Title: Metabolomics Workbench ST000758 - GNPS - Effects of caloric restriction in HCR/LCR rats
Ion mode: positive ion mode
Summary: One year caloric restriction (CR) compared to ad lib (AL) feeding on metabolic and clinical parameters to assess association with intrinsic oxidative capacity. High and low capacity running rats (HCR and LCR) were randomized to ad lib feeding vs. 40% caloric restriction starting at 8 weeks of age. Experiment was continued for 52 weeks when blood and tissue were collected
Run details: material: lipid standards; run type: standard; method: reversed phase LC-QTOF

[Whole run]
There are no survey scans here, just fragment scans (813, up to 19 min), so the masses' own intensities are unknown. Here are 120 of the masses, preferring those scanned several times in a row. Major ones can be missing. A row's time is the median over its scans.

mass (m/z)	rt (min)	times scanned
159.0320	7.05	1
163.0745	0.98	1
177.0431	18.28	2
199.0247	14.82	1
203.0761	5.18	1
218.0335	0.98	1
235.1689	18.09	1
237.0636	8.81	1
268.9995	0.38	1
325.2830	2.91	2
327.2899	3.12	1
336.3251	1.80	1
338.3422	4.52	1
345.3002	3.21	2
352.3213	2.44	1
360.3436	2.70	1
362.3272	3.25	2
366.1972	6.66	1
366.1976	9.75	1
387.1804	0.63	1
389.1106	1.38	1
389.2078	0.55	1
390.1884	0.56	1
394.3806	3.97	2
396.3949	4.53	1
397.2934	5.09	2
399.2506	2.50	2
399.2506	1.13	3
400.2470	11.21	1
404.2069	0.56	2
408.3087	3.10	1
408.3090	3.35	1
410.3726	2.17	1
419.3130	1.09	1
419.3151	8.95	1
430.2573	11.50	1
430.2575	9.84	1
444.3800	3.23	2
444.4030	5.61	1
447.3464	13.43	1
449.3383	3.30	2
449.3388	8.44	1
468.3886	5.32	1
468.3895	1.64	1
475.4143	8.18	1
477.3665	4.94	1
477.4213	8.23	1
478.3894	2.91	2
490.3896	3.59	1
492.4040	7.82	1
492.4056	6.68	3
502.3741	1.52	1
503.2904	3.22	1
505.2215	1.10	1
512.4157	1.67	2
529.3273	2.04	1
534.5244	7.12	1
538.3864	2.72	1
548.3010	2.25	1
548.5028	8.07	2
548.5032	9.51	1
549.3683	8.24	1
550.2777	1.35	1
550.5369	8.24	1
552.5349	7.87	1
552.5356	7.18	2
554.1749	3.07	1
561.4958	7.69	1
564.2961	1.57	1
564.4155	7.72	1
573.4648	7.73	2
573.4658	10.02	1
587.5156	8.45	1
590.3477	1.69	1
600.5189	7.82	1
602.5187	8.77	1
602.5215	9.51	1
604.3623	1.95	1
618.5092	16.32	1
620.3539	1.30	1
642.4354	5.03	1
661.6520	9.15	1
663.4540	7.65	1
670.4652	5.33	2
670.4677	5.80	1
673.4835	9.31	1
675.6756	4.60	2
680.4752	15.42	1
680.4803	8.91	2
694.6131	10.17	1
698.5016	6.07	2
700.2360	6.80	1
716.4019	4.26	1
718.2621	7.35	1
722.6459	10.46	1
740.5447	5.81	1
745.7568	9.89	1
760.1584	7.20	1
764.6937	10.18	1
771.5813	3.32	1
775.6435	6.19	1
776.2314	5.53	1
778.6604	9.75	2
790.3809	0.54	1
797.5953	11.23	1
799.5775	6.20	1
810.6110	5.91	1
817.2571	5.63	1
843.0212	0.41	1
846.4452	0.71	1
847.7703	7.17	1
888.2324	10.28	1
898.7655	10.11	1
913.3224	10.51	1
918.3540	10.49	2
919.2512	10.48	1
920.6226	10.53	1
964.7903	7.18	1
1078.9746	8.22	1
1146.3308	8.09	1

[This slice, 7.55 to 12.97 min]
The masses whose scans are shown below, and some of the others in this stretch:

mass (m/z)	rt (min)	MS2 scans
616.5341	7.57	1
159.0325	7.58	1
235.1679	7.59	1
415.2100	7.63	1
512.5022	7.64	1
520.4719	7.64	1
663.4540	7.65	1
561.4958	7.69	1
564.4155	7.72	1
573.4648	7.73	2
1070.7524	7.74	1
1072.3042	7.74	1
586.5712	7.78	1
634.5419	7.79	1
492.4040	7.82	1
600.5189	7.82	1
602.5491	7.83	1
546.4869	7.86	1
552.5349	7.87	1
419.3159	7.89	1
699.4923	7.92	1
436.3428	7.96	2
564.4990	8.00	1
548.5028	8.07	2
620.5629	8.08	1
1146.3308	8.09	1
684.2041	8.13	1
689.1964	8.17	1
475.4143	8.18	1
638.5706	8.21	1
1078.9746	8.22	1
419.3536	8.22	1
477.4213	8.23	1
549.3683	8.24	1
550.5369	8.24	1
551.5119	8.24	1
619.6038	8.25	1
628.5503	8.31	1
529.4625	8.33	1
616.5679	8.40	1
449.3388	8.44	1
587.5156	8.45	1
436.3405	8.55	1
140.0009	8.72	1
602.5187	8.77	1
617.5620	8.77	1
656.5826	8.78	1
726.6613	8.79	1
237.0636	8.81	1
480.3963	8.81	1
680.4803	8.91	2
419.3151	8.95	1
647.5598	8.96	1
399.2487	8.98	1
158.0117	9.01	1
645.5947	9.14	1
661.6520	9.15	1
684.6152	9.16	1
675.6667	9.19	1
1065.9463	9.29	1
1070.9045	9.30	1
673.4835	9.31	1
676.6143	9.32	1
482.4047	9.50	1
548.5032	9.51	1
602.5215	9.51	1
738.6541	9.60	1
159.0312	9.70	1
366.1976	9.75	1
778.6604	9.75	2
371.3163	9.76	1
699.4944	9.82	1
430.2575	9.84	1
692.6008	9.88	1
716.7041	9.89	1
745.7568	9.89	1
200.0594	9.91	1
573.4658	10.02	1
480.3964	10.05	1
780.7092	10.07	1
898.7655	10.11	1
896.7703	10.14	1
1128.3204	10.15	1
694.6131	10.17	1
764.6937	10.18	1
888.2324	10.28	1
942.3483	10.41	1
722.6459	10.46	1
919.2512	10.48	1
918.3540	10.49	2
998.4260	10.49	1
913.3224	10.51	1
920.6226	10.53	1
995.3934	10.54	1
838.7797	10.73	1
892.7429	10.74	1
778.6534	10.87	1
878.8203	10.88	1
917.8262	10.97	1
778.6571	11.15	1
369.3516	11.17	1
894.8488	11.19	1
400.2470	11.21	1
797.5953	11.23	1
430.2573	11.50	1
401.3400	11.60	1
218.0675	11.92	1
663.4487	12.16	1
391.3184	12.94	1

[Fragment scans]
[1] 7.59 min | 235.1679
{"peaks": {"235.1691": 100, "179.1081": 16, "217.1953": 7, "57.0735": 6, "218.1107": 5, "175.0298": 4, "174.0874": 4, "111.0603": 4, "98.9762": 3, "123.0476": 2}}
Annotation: Ion formula probably C15H23O2+. This spectrum alone may not be enough to confirm it.

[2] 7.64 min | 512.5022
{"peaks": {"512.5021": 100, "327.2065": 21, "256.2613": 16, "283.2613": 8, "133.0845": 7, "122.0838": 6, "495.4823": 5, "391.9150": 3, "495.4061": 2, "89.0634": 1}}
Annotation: Ion formula probably C32H66NO3+. A better scan would help confirm this.

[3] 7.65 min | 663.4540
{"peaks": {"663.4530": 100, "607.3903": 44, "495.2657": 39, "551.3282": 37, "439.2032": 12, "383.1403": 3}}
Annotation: [M+H]+, C42H63O4P, CC(C)(C)c1ccc(OP(=O)(Oc2ccc(C(C)(C)C)cc2C(C)(C)C)Oc2ccc(C(C)(C)C)cc2C(C)(C)C)c(C(C)(C)C)c1, Tris(2,4-di-tert-butylphenyl)phosphate [level 2]. Class: Organic acids and derivatives / Organic phosphoric acids and derivatives.
Peak formulas, by exact mass:
663.4530 C42H64O4P+ (precursor)
607.3903 C38H56O4P+
551.3282 C34H48O4P+
495.2657 C30H40O4P+
439.2032 C26H32O4P+
383.1403 C22H24O4P+

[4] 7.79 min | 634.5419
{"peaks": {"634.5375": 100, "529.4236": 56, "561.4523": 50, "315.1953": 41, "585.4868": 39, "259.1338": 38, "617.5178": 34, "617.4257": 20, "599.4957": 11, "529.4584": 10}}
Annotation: Likely formula C39H68O5 ([M+NH4]+, ion C39H72NO5+). Estimated probability 0.97. Likely class: Fatty Acyls.
Peak formulas, by exact mass:
634.5375 C39H72NO5+ (precursor)
617.5178 C39H69O5+
585.4868 C38H65O4+
561.4523 C35H61O5+
315.1953 C20H27O3+
259.1338 C16H19O3+

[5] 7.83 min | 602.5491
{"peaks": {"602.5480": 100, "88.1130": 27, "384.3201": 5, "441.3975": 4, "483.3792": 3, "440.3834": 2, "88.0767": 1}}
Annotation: Tentatively the lipid Cer 37:1;O2 (C37H73NO3, [M+Na]+). This ion alone may not settle the call. Estimated probability 0.65.
Peak formulas, by exact mass:
602.5480 C37H73NNaO3+ (precursor)
88.1130 C5H14N+
88.0767 C4H10NO+

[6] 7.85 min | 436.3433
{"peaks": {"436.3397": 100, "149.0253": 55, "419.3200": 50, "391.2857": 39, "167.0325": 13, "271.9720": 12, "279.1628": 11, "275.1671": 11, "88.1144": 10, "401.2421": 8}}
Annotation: Ion formula probably C26H46NO4+. This ion alone may not settle the call.

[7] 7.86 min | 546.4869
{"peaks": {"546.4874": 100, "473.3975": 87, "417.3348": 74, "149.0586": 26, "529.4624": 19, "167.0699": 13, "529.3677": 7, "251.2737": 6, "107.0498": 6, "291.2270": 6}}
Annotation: Likely formula C35H60O3 ([M+NH4]+, ion C35H64NO3+). Estimated probability 0.75.
Chance of each structure for C35H60O3 [M+NH4]+:
0.47 CCCCCCCCC=CCCCCCCCCOC(=O)CCc1cc(C(C)(C)C)c(O)c(C(C)(C)C)c1
0.53 other
Peak formulas, by exact mass:
546.4874 C35H64NO3+ (precursor)
529.4624 C35H61O3+
473.3975 C31H53O3+
417.3348 C27H45O3+
251.2737 C18H35+
167.0699 C9H11O3+
107.0498 C7H7O+

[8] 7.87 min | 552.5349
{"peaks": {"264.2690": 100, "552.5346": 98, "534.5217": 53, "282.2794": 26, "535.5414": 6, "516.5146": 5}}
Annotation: Level 3: Cer 18:1;O2/17:0 | C35H69NO3 | [M+H]+.
Peak formulas, by exact mass:
552.5346 C35H70NO3+ (precursor)
516.5146 C35H66NO+
282.2794 C18H36NO+
264.2690 C18H34N+

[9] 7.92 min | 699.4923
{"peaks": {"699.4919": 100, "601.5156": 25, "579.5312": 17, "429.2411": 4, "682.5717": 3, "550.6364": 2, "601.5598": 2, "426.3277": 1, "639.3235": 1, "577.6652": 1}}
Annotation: Likely formula C37H73O8P ([M+Na]+, ion C37H73NaO8P+). Estimated probability 0.78.
Peak formulas, by exact mass:
699.4919 C37H73NaO8P+ (precursor)
601.5156 C37H70NaO4+
579.5312 C35H72NaO4+

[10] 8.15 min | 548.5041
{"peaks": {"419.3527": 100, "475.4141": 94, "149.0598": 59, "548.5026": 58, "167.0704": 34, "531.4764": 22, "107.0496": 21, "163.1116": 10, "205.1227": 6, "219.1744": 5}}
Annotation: Composition C35H66NO3+; not identified further. Estimated probability 1.00. Likely class: Fatty Acyls.
Peak formulas, by exact mass:
548.5026 C35H66NO3+ (precursor)
531.4764 C35H63O3+
475.4141 C31H55O3+
419.3527 C27H47O3+
219.1744 C15H23O+
205.1227 C13H17O2+
167.0704 C9H11O3+
163.1116 C11H15O+
149.0598 C9H9O2+
107.0496 C7H7O+

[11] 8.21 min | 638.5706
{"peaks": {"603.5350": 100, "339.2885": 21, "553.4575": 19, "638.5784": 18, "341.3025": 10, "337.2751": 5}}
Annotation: DG 36:2, C39H72O5, [M+NH4]+; diacylglycerol by its class-specific fragments.
Peak formulas, by exact mass:
638.5784 C39H76NO5+ (precursor)
603.5350 C39H71O4+
339.2885 C21H39O3+
337.2751 C21H37O3+

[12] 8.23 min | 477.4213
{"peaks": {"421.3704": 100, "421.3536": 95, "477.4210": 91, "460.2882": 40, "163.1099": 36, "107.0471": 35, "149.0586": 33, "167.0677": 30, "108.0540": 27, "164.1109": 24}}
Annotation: Ion formula probably C31H55O3+. What was isolated is the M+2 isotope of that ion.

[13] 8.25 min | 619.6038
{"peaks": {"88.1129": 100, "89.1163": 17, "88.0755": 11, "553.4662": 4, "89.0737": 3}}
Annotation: By mass alone: 88.1129 C5H14N+, 88.0755 C4H10NO+. No formula scored well. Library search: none.

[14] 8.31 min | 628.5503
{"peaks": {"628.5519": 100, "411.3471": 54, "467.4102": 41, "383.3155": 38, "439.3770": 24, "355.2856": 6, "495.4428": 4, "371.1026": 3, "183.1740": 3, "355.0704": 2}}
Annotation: [M+NH4]+ of TG 34:0, C37H70O6 (rule-based lipid annotation).
Peak formulas, by exact mass:
628.5519 C37H74NO6+ (precursor)
495.4428 C31H59O4+
467.4102 C29H55O4+
439.3770 C27H51O4+
411.3471 C25H47O4+
383.3155 C23H43O4+
355.2856 C21H39O4+
183.1740 C12H23O+

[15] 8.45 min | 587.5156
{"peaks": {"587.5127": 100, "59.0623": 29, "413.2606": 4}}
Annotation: Composition C37H67N2O3+; not identified further. This ion alone may not settle the call.

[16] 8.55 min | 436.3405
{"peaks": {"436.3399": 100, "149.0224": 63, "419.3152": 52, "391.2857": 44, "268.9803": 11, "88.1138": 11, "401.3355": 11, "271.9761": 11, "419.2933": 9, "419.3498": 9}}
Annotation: Losses from the precursor: NH3 to 419.3152. No formula scored well. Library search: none.

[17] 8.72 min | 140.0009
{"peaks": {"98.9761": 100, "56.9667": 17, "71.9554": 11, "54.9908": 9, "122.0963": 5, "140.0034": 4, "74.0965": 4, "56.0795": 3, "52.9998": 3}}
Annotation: Reads as inorganic or metal-containing ion. Estimated probability 0.80.

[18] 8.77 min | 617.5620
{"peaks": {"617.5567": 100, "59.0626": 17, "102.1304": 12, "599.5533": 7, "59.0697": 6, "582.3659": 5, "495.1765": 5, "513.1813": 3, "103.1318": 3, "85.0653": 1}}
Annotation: Losses from the precursor: H2O to 599.5533. By mass alone: 85.0653 C5H9O+. No formula scored well. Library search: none.

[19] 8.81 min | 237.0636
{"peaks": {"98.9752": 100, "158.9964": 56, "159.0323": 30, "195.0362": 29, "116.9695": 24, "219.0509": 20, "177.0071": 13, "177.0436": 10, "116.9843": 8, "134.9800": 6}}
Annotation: Ranked ion formulas (unconfirmed): C7H14N2O5P+ 0.10. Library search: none.

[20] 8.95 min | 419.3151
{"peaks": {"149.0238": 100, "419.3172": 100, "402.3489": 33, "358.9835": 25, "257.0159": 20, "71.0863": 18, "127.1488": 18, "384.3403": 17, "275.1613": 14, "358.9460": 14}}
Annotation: Composition C26H43O4+; not identified further.

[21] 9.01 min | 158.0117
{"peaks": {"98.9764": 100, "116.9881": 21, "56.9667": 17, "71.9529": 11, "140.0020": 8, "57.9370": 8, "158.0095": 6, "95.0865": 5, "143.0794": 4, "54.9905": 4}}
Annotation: Reads as inorganic or metal-containing ion. Estimated probability 0.80.

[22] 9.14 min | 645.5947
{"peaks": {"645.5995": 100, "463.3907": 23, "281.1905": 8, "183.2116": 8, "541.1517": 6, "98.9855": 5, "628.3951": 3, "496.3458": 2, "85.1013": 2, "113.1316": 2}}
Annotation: By mass alone: 85.1013 C6H13+. Ranked ion formulas (unconfirmed): C39H82O4P+ 0.24; C41H77N2O3+ 0.22. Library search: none.

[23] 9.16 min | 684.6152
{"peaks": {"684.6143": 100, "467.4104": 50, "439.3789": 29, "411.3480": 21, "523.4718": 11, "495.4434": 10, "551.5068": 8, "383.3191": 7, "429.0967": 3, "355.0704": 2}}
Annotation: [M+NH4]+ of TG 38:0, C41H78O6 (rule-based lipid annotation).
Peak formulas, by exact mass:
684.6143 C41H82NO6+ (precursor)
523.4718 C33H63O4+
495.4434 C31H59O4+
467.4104 C29H55O4+
439.3789 C27H51O4+
411.3480 C25H47O4+

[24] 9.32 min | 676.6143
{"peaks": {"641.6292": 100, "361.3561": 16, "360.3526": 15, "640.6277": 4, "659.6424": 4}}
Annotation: Reads as inorganic or metal-containing ion. Estimated probability 0.80.

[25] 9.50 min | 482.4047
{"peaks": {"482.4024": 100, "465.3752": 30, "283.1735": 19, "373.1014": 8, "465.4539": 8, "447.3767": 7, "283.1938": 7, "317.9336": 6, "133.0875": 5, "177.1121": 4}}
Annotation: Ion formula probably C25H56NO7+. This spectrum alone may not be enough to confirm it.

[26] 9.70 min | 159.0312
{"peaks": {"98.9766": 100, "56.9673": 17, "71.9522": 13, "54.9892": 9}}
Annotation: Reads as inorganic or metal-containing ion. Estimated probability 0.80.

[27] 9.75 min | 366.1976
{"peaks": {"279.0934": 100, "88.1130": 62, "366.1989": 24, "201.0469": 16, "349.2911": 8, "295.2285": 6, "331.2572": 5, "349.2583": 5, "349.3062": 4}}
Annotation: By mass alone: 88.1130 C5H14N+. Ranked ion formulas (unconfirmed): C24H29ClN+ 0.17. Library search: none.

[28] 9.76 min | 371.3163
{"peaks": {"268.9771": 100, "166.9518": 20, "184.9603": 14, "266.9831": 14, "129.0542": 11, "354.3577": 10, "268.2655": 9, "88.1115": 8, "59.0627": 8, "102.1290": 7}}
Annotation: Likely formula C22H42O4 ([M+H]+, ion C22H43O4+). Much of the strong signal is not assigned to this ion.

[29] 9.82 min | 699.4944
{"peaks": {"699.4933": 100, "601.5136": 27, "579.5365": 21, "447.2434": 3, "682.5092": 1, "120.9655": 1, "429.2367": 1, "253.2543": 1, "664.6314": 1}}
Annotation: Probably PA 34:0, C37H73O8P, as [M+Na]+. This ion alone may not settle the call. Estimated probability 0.71.
Peak formulas, by exact mass:
699.4933 C37H73NaO8P+ (precursor)
601.5136 C37H70NaO4+

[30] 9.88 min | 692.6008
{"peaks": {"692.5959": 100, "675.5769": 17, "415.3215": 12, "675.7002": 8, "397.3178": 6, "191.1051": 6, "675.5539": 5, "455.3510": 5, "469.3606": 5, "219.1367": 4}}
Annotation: Losses from the precursor: NH3 to 675.5769. No formula scored well. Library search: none.

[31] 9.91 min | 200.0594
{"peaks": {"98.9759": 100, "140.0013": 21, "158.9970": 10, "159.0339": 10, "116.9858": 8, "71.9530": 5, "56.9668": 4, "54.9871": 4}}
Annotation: Probably not a sample metabolite as such: calcium adduct ion, CaC7H14NO3+. Estimated probability 0.58.

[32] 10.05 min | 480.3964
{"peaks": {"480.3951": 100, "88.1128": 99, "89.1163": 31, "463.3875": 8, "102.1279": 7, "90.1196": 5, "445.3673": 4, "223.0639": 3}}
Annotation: By mass alone: 102.1279 C6H16N+, 88.1128 C5H14N+. No formula scored well. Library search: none.

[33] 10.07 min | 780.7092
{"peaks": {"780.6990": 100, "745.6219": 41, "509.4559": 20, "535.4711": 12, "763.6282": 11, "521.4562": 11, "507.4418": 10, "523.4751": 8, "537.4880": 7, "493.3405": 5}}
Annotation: triacylglycerol; TG 45:1; C48H90O6; [M+NH4]+.
Peak formulas, by exact mass:
780.6990 C48H94NO6+ (precursor)
537.4880 C34H65O4+
535.4711 C34H63O4+
523.4751 C33H63O4+
521.4562 C33H61O4+
509.4559 C32H61O4+
507.4418 C32H59O4+

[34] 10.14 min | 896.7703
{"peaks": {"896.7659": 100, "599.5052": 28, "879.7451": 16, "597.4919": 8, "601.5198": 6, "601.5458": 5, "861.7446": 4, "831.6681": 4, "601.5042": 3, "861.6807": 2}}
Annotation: [M+NH4]+ of TG 54:6, C57H98O6 (rule-based lipid annotation).
Peak formulas, by exact mass:
896.7659 C57H102NO6+ (precursor)
879.7451 C57H99O6+
601.5458 C39H71NO3+•
601.5198 C39H69O4+
599.5052 C39H67O4+

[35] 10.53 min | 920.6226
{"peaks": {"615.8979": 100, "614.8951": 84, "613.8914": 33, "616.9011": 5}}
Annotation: Ion formula probably C48H91NO13P+. Much of the strong signal is not assigned to this ion.

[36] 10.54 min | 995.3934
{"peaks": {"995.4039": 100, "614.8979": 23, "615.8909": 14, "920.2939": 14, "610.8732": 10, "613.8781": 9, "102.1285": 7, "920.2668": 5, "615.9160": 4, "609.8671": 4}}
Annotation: By mass alone: 102.1285 C6H16N+. No formula scored well. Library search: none.

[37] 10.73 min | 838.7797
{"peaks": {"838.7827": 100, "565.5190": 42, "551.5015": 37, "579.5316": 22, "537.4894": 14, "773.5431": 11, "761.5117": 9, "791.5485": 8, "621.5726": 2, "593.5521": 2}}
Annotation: Ion formula probably C52H102NO6+. What was isolated is the M+2 isotope of that ion. Estimated probability 0.51.

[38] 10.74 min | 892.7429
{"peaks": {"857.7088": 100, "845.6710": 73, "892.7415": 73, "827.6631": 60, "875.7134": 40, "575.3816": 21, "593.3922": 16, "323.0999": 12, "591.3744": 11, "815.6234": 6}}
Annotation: Losses from the precursor: NH3 to 875.7134, H2O + NH3 to 857.7088. No formula scored well. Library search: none.

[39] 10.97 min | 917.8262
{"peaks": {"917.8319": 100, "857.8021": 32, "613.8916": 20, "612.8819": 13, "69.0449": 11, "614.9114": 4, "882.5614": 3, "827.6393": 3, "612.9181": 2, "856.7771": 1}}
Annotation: Ion formula probably C57H109N2O6+. This ion alone may not settle the call.

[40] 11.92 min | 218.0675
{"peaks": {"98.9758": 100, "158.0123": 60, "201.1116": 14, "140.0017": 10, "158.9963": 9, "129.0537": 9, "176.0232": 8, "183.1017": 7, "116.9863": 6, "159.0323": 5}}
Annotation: Probably not a sample metabolite as such: calcium adduct ion, CaC5H17NO4Na+. Estimated probability 0.55.

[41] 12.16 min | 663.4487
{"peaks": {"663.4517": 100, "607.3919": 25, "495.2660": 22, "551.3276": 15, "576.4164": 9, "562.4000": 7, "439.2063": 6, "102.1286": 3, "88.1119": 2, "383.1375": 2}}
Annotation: By mass alone: 102.1286 C6H16N+, 88.1119 C5H14N+. No formula scored well. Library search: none.

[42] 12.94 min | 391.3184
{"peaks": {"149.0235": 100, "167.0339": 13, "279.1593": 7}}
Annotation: Ion formula probably C25H43O3+. A better scan would help confirm this.

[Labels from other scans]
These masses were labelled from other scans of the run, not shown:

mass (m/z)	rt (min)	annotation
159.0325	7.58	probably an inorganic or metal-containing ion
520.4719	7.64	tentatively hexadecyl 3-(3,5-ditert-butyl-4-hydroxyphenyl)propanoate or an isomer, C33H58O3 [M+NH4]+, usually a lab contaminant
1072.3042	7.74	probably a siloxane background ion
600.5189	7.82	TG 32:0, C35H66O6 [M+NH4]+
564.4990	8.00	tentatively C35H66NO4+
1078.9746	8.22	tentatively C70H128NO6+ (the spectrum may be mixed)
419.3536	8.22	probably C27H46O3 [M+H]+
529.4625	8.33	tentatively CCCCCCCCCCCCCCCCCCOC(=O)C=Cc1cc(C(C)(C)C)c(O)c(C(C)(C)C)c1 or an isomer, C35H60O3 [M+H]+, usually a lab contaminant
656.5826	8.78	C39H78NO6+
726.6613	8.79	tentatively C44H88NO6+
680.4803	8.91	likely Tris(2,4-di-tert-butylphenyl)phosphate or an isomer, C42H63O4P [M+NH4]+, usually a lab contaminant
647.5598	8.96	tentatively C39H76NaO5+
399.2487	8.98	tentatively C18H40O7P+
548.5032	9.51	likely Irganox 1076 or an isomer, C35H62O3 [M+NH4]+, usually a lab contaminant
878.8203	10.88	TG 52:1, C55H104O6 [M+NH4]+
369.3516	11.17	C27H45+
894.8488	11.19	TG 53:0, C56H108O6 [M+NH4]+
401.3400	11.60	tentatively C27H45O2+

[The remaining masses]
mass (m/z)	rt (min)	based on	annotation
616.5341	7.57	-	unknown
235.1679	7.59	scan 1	tentatively C15H23O2+
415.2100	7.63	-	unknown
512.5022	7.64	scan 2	tentatively C32H66NO3+
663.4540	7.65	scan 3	putatively Tris(2,4-di-tert-butylphenyl)phosphate, C42H63O4P [M+H]+, usually a lab contaminant
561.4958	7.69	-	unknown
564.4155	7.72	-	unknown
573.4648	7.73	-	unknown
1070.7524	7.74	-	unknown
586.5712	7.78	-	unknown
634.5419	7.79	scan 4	probably C39H68O5 [M+NH4]+
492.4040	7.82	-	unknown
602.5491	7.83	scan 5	tentatively Cer 37:1;O2, C37H73NO3 [M+Na]+
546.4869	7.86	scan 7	probably C35H60O3 [M+NH4]+
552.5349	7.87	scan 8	Cer 18:1;O2/17:0, C35H69NO3 [M+H]+
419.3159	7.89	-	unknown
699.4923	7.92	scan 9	probably C37H73O8P [M+Na]+
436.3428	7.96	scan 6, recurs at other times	tentatively C26H46NO4+ (perhaps background, or a peak's tail)
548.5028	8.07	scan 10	C35H66NO3+
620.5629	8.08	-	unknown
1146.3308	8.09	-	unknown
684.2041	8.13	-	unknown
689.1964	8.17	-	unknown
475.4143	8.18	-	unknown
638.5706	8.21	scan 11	DG 36:2, C39H72O5 [M+NH4]+
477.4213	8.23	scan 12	perhaps an isotope peak of C31H55O3+
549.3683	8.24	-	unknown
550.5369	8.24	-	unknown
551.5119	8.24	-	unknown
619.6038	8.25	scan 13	unknown
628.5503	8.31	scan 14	TG 34:0, C37H70O6 [M+NH4]+
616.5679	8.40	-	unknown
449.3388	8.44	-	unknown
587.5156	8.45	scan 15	probably C37H67N2O3+
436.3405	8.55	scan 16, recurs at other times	unknown (perhaps background, or a peak's tail)
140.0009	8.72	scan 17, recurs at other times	probably an inorganic or metal-containing ion (perhaps background, or a peak's tail)
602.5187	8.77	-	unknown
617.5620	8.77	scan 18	unknown
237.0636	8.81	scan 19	unknown
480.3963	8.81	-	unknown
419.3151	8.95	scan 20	probably C26H43O4+
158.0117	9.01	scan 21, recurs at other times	probably an inorganic or metal-containing ion (perhaps background, or a peak's tail)
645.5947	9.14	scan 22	unknown
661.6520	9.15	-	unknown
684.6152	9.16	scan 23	TG 38:0, C41H78O6 [M+NH4]+
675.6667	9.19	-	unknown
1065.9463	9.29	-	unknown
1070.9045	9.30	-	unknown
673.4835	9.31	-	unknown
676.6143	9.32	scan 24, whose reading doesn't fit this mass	unknown
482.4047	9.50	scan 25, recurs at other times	tentatively C25H56NO7+ (perhaps background, or a peak's tail)
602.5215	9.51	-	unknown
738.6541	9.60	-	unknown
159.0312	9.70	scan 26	probably an inorganic or metal-containing ion
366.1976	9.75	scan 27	unknown
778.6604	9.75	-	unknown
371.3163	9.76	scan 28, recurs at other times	probably C22H42O4 [M+H]+ (the spectrum may be mixed) (perhaps background, or a peak's tail)
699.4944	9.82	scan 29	likely PA 34:0, C37H73O8P [M+Na]+
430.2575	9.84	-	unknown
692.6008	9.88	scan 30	unknown
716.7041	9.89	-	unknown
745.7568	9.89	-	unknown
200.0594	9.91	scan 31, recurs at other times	probably a calcium adduct ion (perhaps background, or a peak's tail)
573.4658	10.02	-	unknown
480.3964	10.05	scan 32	unknown
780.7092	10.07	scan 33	TG 45:1, C48H90O6 [M+NH4]+
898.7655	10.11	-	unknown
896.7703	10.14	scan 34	TG 54:6, C57H98O6 [M+NH4]+
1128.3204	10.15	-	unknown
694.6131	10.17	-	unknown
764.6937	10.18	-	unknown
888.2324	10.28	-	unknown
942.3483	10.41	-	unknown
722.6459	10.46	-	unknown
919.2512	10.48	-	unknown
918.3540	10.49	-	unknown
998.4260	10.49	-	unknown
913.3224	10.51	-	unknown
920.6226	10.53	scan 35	tentatively C48H91NO13P+ (the spectrum may be mixed)
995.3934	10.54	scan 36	unknown
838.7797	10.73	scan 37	perhaps an isotope peak of C52H102NO6+
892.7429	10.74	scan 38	unknown
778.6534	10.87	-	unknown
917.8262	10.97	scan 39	tentatively C57H109N2O6+
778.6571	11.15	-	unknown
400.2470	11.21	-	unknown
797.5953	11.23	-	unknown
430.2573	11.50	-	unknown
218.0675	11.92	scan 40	probably a calcium adduct ion
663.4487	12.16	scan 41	unknown
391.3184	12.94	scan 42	tentatively C25H43O3+